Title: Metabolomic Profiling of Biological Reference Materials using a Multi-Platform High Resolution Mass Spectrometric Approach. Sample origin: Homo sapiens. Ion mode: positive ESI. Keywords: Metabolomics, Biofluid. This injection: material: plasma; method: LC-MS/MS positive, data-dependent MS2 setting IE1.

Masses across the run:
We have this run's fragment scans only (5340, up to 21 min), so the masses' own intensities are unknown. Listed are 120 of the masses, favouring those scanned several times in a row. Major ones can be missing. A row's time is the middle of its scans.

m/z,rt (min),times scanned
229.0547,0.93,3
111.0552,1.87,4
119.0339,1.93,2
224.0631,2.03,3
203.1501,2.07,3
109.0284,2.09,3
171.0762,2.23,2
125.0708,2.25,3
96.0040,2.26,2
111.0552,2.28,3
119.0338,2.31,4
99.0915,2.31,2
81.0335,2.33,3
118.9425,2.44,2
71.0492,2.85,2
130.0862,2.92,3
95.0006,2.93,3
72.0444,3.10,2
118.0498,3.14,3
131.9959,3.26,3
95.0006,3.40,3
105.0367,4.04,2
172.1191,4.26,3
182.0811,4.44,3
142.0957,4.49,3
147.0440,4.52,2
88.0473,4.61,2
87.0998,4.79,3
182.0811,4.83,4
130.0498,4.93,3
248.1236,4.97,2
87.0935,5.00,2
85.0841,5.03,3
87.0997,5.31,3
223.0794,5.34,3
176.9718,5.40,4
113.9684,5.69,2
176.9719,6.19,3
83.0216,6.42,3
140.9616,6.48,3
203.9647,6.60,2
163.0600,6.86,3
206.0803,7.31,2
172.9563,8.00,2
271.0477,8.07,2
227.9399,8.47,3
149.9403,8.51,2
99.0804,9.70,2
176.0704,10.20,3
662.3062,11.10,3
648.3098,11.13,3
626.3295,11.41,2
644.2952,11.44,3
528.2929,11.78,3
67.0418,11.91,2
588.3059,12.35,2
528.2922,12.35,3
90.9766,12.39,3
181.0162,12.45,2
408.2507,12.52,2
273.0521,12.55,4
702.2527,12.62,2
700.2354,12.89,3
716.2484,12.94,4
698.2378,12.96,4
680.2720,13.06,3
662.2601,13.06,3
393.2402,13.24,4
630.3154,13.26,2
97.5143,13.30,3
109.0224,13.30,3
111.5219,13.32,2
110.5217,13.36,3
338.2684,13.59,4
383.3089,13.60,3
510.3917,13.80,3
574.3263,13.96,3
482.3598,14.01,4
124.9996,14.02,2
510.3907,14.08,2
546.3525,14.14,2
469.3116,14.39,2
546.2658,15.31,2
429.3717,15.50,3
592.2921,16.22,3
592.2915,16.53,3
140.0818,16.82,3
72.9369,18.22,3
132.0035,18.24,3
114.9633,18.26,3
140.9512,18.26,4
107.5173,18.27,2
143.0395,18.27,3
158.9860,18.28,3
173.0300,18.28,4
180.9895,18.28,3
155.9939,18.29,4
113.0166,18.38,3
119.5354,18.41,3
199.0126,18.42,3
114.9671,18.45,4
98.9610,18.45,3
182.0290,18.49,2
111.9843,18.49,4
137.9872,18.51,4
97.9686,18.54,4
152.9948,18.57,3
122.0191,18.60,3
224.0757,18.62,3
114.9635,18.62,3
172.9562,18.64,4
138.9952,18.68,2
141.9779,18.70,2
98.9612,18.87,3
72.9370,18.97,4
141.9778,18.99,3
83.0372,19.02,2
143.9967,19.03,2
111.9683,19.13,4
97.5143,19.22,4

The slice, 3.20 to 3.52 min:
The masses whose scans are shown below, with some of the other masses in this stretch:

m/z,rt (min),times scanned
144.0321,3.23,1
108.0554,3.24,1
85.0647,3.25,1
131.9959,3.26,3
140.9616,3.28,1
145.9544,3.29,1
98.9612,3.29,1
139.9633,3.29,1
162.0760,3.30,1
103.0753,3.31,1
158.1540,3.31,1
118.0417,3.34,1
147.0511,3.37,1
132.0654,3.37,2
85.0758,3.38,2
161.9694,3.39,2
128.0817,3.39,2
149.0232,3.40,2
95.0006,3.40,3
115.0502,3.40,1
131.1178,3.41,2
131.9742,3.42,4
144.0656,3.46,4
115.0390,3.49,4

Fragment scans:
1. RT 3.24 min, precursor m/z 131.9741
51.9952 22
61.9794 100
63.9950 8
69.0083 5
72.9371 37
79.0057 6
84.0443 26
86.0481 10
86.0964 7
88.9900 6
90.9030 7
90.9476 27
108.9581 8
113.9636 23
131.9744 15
Probably not a sample metabolite as such: iron adduct ion, FeC2H6NO2+. Estimated probability 0.97.

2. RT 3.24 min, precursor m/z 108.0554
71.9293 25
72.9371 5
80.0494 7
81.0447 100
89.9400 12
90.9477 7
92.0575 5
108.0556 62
Mass differences fit HCN to 81.0447. Likely formula C5H5N3 ([M+H]+, ion C5H6N3+). Estimated probability 0.89.
Structure candidates for C5H5N3 [M+H]+, most likely first: 2-(1H-pyrazol-5-yl)acetonitrile, N#CCc1ccn[nH]1: 0.07; 2-(1H-imidazol-5-yl)acetonitrile, N#CCc1cnc[nH]1: 0.07; not listed: 0.86

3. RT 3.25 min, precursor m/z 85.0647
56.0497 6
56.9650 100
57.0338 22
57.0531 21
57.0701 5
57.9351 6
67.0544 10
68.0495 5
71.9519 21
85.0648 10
Mass differences fit H2O to 67.0544, C2H4 to 57.0338. Likely formula C5H8O ([M+H]+, ion C5H9O+).

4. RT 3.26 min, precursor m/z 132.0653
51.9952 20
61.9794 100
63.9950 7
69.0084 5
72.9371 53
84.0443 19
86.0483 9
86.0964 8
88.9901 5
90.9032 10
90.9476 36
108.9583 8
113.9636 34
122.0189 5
Tentative composition C5H10NO3+. Some main peaks are unassigned, so the spectrum may be mixed.

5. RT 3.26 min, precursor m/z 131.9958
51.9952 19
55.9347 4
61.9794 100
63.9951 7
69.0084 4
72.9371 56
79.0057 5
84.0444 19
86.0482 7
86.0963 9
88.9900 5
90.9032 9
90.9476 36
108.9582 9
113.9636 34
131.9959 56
Tentative composition C3H3ClN3O+. May be an in-source fragment.

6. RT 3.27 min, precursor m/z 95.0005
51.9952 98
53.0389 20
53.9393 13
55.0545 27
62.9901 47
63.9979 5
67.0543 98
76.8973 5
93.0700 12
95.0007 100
Mass differences fit HNCO to 51.9952. Composition CH4ClN2O+; not identified further.

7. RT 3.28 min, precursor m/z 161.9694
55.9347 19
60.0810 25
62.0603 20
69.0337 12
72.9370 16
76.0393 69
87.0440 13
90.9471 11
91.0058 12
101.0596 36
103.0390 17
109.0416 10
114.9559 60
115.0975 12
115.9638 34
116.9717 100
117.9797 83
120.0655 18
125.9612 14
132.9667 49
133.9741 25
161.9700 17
Reads as inorganic or metal-containing ion. This scan alone may not settle the call. Estimated probability 0.78.

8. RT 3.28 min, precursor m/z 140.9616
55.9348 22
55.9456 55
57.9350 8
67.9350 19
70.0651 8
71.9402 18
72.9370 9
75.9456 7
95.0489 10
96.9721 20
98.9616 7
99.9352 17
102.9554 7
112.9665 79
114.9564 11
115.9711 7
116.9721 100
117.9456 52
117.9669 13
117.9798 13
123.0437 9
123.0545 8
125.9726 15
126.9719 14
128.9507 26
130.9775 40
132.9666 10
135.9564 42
Reads as inorganic or metal-containing ion. Estimated probability 0.80.

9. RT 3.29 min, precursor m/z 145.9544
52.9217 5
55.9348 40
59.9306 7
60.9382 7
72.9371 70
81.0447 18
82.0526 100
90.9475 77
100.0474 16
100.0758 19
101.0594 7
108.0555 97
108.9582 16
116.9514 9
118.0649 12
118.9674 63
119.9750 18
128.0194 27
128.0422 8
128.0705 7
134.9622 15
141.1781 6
Reads as inorganic or metal-containing ion. Estimated probability 0.80.

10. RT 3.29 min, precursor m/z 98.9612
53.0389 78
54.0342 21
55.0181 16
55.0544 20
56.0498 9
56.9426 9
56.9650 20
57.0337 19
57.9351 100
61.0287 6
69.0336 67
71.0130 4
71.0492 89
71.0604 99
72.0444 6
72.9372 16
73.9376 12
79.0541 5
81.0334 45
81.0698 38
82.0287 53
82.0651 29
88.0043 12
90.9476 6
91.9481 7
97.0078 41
No confident formula. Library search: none.

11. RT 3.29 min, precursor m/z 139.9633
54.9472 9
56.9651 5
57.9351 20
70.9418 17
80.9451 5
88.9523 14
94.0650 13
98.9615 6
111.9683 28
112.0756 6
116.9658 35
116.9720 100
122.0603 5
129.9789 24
Reads as inorganic or metal-containing ion. Estimated probability 0.80.

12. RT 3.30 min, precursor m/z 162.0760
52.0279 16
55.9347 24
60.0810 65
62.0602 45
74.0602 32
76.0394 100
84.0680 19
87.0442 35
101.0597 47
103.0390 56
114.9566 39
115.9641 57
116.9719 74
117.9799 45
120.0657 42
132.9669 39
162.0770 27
Mass differences fit C2H2O to 120.0657, C2H5NO2 to 87.0442. Likely formula C6H11NO4 ([M+H]+, ion C6H12NO4+). Estimated probability 0.85.

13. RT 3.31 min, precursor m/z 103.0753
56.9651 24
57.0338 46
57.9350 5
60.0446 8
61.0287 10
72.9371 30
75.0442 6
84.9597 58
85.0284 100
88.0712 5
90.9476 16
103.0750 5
Mass differences fit C3H6 to 61.0287, C2H6O to 57.0338. Likely formula C5H10O2 ([M+H]+, ion C5H11O2+). Some main peaks are unassigned, so the spectrum may be mixed.

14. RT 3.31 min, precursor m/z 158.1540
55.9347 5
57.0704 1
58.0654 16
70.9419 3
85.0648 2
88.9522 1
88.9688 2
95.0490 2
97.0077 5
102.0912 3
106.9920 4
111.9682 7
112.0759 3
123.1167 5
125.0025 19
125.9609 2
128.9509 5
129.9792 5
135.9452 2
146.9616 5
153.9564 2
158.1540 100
Mass differences fit H2O + NH3 to 123.1167, C4H8 to 102.0912. Tentative composition C9H20NO+.

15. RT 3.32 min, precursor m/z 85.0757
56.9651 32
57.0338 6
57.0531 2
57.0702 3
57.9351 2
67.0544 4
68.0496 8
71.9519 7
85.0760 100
Mass differences fit NH3 to 68.0496. Tentative composition C4H9N2+.

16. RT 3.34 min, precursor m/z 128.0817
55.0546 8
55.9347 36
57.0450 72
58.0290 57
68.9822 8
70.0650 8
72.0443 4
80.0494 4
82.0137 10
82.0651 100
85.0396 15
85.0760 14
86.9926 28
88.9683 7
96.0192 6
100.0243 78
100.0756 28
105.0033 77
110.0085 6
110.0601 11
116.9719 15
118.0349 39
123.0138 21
Mass differences fit HNCO to 85.0760. Tentative composition C5H10N3O+.

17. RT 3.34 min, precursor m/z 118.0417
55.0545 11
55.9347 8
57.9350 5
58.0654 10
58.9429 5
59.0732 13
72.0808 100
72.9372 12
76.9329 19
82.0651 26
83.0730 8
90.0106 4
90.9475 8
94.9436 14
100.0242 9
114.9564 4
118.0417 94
Mass differences fit HCl to 82.0651. Small ions: 82.0651 C5H8N+, 58.0654 C3H8N+, 55.0545 C4H7+. No confident formula. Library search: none.

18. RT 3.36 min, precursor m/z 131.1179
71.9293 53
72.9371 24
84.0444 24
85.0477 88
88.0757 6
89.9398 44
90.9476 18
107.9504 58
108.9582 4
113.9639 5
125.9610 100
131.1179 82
Tentative composition C6H15N2O+. Some main peaks are unassigned, so the spectrum may be mixed.

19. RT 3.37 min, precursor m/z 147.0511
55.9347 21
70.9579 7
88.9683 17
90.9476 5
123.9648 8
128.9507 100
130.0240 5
Tentative composition C3H7N4O3+. Some main peaks are unassigned, so the spectrum may be mixed.

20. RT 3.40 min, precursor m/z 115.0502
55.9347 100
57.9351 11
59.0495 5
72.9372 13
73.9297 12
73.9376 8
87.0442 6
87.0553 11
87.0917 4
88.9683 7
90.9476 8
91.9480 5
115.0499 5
Mass differences fit CO to 87.0553. Likely formula C4H6N2O2 ([M+H]+, ion C4H7N2O2+). Some main peaks are unassigned, so the spectrum may be mixed.

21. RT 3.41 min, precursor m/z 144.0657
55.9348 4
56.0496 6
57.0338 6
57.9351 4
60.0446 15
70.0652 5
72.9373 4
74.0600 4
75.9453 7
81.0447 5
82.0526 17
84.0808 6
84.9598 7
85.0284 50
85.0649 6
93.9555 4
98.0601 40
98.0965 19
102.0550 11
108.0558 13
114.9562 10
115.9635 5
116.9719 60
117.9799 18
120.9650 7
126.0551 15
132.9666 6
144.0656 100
Mass differences fit H2O to 126.0551, C2H2O to 102.0550, CH2O2 to 98.0601. Composition C6H10NO3+; not identified further. This scan alone may not settle the call.

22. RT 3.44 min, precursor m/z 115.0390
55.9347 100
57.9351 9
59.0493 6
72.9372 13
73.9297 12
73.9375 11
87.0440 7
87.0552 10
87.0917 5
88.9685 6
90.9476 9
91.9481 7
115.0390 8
Composition C5H7O3+; not identified further. This scan alone may not settle the call. Some main peaks are unassigned, so the spectrum may be mixed.

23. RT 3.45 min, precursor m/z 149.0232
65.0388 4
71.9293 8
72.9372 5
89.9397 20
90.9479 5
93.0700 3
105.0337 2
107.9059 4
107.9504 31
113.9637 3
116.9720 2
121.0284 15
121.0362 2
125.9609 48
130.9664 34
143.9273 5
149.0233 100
Reads as inorganic or metal-containing ion. Estimated probability 0.80.

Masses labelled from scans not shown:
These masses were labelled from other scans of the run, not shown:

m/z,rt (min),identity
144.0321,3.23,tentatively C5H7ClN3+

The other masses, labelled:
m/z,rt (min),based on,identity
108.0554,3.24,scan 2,probably C5H5N3 [M+H]+
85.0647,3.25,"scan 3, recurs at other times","probably C5H8O [M+H]+ (perhaps background, or a peak's tail)"
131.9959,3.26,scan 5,tentatively C3H3ClN3O+
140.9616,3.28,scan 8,probably an inorganic or metal-containing ion
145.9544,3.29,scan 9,probably an inorganic or metal-containing ion
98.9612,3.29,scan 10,unassigned
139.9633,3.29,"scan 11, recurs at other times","probably an inorganic or metal-containing ion (perhaps background, or a peak's tail)"
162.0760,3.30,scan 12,probably C6H11NO4 [M+H]+
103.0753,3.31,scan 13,probably C5H10O2 [M+H]+ (the spectrum may be mixed)
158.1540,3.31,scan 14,tentatively C9H20NO+
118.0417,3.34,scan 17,unassigned
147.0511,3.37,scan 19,tentatively C3H7N4O3+ (the spectrum may be mixed)
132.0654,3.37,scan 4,tentatively C5H10NO3+ (the spectrum may be mixed)
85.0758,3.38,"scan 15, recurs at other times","tentatively C4H9N2+ (perhaps background, or a peak's tail)"
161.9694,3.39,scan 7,probably an inorganic or metal-containing ion
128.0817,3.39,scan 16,tentatively C5H10N3O+
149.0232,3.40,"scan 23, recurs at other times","probably an inorganic or metal-containing ion (perhaps background, or a peak's tail)"
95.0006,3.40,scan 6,probably CH4ClN2O+
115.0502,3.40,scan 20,probably C4H6N2O2 [M+H]+ (the spectrum may be mixed)
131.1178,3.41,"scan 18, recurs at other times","tentatively C6H15N2O+ (the spectrum may be mixed) (perhaps background, or a peak's tail)"
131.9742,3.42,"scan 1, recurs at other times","probably an iron adduct ion (perhaps background, or a peak's tail)"
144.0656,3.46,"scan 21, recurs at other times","probably C6H10NO3+ (perhaps background, or a peak's tail)"
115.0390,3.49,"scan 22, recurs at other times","probably C5H7O3+ (the spectrum may be mixed) (perhaps background, or a peak's tail)"